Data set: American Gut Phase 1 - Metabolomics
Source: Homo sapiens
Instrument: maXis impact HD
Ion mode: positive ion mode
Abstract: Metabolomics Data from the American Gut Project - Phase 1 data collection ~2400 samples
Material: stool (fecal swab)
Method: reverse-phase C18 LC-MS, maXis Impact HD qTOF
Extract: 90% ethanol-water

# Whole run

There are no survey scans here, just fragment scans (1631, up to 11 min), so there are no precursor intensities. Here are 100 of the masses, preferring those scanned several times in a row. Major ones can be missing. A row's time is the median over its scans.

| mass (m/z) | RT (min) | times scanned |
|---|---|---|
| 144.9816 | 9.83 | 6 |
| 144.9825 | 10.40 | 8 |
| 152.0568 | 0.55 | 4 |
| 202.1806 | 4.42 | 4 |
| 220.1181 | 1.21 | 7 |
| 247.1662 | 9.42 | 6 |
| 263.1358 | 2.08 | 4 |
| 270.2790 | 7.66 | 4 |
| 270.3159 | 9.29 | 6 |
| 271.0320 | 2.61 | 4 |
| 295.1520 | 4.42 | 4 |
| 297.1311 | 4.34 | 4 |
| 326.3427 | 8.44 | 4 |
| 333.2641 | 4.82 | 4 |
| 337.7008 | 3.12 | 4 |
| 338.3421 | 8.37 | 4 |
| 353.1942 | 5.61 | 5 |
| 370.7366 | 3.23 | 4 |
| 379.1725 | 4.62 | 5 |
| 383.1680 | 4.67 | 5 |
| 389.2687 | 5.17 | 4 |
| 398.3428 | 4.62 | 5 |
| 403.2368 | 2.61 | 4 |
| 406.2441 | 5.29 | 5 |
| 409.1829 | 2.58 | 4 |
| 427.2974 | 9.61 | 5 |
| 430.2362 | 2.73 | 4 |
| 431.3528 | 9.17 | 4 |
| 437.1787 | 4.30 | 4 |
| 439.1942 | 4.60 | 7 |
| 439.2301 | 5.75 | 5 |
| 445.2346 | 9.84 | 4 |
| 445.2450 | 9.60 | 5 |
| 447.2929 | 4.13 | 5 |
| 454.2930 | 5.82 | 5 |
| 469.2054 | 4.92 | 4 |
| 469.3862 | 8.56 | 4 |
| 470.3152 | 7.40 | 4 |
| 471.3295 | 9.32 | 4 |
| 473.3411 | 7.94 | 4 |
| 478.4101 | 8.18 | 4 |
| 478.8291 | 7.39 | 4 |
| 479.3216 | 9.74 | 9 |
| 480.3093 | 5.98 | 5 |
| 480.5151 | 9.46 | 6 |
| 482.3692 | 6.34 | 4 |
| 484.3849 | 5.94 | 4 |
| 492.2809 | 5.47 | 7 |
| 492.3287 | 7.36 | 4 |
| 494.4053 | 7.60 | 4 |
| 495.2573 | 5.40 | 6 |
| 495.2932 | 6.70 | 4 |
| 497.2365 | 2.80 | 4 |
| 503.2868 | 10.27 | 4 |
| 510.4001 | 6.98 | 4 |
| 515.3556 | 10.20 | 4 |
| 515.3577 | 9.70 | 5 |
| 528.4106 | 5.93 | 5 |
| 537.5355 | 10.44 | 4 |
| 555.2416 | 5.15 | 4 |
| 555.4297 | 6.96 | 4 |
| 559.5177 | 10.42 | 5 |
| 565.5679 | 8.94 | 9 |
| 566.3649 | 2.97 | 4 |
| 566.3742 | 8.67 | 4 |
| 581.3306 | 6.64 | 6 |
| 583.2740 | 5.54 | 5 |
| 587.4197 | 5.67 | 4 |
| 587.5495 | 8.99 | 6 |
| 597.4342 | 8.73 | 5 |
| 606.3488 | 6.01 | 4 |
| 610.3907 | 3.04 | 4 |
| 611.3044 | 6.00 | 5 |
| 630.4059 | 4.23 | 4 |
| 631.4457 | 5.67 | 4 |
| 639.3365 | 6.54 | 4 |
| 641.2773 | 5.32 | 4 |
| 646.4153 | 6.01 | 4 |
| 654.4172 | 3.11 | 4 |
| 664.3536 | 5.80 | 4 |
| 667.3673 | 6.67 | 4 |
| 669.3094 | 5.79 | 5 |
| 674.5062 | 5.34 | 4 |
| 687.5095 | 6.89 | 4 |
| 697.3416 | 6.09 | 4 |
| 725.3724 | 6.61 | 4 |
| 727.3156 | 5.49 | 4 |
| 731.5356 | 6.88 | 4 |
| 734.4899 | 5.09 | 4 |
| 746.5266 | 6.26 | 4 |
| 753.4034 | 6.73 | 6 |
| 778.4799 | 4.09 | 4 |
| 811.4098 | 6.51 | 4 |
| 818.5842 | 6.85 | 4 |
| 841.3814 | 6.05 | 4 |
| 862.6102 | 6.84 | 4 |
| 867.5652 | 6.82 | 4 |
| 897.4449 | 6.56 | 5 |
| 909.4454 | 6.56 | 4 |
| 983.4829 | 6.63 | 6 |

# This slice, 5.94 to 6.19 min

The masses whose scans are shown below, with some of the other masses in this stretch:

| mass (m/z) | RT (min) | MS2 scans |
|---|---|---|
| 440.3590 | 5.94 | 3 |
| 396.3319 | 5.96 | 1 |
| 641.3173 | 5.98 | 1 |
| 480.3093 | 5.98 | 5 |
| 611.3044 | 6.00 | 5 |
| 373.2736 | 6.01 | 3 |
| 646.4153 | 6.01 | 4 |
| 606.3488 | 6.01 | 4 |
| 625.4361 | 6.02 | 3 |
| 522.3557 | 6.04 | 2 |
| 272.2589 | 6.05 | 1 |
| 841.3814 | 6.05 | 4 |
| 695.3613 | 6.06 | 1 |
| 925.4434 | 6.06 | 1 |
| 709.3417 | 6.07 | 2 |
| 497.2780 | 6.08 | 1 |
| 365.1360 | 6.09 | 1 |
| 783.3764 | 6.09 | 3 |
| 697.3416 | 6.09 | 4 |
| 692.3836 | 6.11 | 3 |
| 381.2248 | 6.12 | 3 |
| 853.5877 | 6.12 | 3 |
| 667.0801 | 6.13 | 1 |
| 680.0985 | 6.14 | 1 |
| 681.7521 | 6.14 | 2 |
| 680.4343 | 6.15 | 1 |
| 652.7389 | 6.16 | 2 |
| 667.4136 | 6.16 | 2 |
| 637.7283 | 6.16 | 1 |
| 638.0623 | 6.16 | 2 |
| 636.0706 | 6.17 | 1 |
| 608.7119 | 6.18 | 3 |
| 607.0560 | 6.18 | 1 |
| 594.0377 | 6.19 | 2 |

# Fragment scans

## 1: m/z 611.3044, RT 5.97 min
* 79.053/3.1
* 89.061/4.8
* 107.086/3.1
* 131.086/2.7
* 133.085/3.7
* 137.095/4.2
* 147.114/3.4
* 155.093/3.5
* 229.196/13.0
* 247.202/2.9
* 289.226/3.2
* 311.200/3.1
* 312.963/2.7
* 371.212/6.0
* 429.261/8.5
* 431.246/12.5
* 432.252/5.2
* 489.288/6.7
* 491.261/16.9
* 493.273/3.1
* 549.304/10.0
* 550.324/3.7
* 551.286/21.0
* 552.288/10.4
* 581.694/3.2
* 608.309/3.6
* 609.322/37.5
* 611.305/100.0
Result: Best ion formula, uncertain: C29H48NaO12+. A better scan would help confirm this.

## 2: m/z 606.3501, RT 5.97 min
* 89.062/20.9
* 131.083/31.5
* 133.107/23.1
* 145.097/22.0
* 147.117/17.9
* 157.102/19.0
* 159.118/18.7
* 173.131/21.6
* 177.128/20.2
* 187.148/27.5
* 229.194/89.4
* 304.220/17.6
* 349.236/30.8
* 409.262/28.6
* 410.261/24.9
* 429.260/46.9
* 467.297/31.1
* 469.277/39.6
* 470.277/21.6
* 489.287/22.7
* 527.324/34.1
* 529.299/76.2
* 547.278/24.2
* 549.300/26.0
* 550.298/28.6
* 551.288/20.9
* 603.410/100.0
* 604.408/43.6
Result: Neutral losses: C3H9N to 547.278. Best ion formula, uncertain: C29H52NO12+. A better scan would help confirm this.

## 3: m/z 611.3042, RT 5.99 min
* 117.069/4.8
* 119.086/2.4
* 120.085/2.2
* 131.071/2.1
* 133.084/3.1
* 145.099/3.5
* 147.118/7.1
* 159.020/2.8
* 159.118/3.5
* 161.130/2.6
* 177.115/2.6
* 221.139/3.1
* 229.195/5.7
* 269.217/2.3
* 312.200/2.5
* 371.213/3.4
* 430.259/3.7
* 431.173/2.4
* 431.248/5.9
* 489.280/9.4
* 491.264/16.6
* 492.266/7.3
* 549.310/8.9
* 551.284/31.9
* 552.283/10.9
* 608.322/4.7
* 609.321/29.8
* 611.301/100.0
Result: Neutral losses: C2H4O2 to 551.284. Best ion formula, uncertain: C29H48NaO12+. A better scan would help confirm this.

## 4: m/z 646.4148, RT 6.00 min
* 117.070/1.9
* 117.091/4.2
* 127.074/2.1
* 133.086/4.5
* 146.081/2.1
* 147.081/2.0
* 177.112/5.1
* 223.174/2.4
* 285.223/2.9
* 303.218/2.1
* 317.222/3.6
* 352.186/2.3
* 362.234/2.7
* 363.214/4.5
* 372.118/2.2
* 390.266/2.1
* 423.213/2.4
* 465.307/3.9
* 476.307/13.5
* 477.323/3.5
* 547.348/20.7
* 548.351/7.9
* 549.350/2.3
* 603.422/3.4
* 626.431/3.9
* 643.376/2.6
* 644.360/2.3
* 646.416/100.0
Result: Fragments with one fitting formula: 146.081 C6H12NO3+, 117.091 C6H13O2+, 117.070 C9H9+.

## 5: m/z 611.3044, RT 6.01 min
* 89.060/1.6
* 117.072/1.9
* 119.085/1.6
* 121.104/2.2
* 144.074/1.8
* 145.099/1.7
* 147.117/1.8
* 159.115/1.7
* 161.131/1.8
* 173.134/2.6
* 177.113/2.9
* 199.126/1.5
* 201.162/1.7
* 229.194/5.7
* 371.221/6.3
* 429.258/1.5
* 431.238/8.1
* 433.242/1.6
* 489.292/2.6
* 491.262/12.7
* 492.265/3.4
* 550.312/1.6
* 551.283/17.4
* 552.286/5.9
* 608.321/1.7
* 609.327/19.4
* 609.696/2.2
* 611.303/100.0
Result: Neutral losses: C2H4O2 to 551.283, C6H12O6 to 431.238. Best ion formula, uncertain: C29H48NaO12+. A better scan would help confirm this.

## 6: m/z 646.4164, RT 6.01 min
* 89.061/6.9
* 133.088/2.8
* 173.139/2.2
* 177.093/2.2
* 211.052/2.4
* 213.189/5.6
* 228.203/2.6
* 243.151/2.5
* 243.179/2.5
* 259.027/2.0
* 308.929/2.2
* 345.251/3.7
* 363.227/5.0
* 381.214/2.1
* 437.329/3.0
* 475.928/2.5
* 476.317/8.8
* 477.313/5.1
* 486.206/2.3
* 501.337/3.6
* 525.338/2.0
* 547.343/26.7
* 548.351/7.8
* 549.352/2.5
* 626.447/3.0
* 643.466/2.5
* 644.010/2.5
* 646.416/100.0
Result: Fragments with one fitting formula: 173.139 C7H17N4O+.

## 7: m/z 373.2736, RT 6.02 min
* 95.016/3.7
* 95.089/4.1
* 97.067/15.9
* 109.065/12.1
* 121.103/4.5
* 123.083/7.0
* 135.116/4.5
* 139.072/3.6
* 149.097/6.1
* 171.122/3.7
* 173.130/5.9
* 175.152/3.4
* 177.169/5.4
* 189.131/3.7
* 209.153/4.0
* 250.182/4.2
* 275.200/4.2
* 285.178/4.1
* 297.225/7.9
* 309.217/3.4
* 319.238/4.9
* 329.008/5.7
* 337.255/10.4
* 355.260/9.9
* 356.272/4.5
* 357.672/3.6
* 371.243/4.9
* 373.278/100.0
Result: Fragments with one fitting formula: 135.116 C10H15+, 109.065 C7H9O+.

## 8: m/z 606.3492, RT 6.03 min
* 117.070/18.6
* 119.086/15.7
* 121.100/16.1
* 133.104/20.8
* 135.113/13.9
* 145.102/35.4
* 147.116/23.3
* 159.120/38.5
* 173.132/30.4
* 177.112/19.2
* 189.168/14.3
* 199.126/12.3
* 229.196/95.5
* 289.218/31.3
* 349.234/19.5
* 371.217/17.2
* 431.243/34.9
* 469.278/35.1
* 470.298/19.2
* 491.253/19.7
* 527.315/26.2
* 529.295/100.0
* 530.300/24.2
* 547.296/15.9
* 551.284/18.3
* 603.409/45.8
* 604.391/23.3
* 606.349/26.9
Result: Best ion formula, uncertain: C29H52NO12+. A better scan would help confirm this.

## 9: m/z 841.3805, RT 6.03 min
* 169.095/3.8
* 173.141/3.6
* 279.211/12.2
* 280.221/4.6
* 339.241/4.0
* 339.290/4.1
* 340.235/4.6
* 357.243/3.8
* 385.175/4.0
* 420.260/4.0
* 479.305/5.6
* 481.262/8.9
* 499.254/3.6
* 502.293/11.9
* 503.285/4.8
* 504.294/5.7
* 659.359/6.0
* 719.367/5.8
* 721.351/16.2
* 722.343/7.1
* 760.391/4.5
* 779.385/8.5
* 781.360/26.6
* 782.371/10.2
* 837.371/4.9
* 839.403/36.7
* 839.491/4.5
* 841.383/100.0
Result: Neutral losses: C2H4O2 to 781.360. Best ion formula, uncertain: C39H62NaO18+. This ion alone may not settle the call.

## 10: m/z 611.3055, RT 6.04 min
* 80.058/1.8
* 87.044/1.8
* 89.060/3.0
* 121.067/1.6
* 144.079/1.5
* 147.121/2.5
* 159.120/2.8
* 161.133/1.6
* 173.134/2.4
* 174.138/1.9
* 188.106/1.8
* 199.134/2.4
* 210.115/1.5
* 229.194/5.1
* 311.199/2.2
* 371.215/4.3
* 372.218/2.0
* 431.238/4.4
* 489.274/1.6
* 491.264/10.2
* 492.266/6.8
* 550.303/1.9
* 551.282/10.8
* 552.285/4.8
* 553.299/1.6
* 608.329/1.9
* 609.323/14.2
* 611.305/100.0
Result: Neutral losses: C2H4O2 to 551.282. Best ion formula, uncertain: C29H48NaO12+. A better scan would help confirm this.

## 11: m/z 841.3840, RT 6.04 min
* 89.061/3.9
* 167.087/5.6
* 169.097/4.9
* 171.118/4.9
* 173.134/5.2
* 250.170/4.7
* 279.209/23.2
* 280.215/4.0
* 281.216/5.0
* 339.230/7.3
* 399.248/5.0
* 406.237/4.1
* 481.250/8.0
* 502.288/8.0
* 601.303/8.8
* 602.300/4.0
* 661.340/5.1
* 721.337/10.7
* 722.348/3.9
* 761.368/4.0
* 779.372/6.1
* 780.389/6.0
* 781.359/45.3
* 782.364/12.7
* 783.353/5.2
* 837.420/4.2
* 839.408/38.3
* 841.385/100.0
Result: Neutral losses: C2H4O2 to 781.359. Best ion formula, uncertain: C39H62NaO18+. This ion alone may not settle the call.

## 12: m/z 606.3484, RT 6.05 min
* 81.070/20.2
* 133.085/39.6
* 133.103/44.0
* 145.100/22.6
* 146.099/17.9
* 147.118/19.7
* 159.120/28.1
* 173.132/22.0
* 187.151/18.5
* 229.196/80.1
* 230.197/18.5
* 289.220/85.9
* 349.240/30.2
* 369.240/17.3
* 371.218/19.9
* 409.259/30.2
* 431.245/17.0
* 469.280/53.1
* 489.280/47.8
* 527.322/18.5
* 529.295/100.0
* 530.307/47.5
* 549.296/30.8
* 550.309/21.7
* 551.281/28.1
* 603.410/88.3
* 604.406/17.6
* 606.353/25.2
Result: Best ion formula, uncertain: C29H52NO12+. A better scan would help confirm this.

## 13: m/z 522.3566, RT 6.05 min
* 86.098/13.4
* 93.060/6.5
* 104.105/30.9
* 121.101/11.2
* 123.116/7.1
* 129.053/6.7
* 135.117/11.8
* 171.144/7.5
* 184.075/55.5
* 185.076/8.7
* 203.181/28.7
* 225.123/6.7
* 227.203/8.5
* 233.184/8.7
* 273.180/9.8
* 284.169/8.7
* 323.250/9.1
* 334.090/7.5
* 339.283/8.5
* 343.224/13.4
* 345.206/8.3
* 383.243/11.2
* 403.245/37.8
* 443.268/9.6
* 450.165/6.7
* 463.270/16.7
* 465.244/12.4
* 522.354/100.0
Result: Best ion formula, uncertain: C26H53NO7P+.

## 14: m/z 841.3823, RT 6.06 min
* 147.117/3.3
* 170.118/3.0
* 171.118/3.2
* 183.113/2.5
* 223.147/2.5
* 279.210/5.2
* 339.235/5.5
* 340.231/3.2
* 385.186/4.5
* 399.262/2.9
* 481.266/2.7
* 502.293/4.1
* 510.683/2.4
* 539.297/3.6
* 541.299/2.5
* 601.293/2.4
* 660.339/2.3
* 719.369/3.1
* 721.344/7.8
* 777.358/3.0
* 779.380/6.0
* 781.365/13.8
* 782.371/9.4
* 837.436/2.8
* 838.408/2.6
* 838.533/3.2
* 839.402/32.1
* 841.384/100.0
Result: Best ion formula, uncertain: C39H62NaO18+. This ion alone may not settle the call.

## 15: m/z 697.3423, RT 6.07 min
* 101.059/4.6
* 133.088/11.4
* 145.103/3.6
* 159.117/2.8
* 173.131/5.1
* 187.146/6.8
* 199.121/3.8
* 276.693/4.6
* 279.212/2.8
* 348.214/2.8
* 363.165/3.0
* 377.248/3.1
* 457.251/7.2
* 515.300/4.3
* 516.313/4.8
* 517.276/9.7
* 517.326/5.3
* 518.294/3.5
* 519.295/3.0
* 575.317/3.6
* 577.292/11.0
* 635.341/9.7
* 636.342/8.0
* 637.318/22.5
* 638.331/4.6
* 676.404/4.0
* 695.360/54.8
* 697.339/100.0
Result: Neutral losses: C2H4O2 to 637.318, C6H12O6 to 517.276. Best ion formula, uncertain: C33H54NaO14+. A better scan would help confirm this.

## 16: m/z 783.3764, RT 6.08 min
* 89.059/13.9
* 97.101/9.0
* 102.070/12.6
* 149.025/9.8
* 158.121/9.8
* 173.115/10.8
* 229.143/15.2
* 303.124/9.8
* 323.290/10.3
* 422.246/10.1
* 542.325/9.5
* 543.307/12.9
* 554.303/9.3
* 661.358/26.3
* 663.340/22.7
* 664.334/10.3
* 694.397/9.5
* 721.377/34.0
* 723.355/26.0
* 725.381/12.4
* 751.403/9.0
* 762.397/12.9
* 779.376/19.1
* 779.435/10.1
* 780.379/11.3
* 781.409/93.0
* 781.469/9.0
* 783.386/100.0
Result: Neutral losses: C2H4O2 to 723.355. Fragments with one fitting formula: 97.101 C7H13+, 89.059 C4H9O2+.

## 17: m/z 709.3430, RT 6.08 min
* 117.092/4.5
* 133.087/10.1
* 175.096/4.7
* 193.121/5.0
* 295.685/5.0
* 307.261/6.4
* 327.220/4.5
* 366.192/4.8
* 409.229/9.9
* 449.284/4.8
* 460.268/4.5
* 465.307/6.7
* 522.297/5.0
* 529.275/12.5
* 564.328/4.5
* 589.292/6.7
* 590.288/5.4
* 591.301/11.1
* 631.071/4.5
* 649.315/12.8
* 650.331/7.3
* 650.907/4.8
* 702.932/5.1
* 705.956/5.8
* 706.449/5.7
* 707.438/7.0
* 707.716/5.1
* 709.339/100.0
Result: Best ion formula, uncertain: C34H54NaO14+. A better scan would help confirm this.

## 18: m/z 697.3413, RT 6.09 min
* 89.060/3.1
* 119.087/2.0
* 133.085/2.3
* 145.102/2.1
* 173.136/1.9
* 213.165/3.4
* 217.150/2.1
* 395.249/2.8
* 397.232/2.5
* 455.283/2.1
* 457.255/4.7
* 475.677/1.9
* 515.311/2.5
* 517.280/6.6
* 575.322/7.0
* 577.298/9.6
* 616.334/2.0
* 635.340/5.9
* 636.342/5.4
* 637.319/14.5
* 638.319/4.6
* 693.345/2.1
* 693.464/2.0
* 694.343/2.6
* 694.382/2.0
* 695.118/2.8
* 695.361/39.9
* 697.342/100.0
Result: Neutral losses: C2H4O2 to 637.319. Best ion formula, uncertain: C33H54NaO14+. A better scan would help confirm this.

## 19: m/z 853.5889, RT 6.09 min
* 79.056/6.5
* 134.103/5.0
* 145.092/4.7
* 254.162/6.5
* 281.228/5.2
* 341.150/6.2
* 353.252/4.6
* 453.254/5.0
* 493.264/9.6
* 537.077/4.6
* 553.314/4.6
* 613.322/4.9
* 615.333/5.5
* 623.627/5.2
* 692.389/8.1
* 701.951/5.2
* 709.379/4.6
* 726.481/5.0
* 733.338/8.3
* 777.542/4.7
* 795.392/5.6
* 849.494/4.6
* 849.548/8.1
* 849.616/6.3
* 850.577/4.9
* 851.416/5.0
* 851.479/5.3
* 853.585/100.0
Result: Best ion formula, uncertain: C42H86NaO15+. This ion alone may not settle the call.

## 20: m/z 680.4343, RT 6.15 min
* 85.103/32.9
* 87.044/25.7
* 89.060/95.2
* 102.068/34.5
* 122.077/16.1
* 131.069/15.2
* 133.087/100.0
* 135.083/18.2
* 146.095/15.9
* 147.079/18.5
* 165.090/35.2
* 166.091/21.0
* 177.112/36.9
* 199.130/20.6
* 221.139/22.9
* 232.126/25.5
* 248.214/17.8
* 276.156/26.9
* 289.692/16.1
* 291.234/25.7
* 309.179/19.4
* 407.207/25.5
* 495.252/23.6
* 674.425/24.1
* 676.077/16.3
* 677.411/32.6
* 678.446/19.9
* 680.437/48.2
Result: Fragments with one fitting formula: 89.060 C4H9O2+, 87.044 C4H7O2+. Possible markers: 89.060 (polyethylene glycol unit).

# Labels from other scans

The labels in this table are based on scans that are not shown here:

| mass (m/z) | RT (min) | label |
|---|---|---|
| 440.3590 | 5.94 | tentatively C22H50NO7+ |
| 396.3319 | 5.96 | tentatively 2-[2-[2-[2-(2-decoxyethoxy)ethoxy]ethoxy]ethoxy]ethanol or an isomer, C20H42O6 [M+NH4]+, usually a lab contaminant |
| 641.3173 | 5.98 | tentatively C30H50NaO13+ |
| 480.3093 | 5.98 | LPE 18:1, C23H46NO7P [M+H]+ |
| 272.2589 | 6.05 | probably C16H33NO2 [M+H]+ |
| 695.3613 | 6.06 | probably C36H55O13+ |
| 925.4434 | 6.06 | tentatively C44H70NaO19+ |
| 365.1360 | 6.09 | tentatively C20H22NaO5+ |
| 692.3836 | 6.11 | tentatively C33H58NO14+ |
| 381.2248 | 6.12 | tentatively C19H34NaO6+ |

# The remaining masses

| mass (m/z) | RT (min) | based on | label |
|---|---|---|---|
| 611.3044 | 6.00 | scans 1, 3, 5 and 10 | tentatively C29H48NaO12+ |
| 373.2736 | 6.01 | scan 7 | unlabelled |
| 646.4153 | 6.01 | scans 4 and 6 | unlabelled |
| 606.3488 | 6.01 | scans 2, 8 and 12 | tentatively C29H52NO12+ |
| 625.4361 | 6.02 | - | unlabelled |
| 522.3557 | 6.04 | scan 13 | tentatively C26H53NO7P+ |
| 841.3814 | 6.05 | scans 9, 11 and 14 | tentatively C39H62NaO18+ |
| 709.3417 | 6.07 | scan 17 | tentatively C34H54NaO14+ |
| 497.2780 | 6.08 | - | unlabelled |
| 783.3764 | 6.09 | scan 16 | unlabelled |
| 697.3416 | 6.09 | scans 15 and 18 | tentatively C33H54NaO14+ |
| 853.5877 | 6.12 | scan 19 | tentatively C42H86NaO15+ |
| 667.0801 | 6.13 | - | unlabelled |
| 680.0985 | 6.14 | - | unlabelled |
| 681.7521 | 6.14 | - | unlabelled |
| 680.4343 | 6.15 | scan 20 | unlabelled |
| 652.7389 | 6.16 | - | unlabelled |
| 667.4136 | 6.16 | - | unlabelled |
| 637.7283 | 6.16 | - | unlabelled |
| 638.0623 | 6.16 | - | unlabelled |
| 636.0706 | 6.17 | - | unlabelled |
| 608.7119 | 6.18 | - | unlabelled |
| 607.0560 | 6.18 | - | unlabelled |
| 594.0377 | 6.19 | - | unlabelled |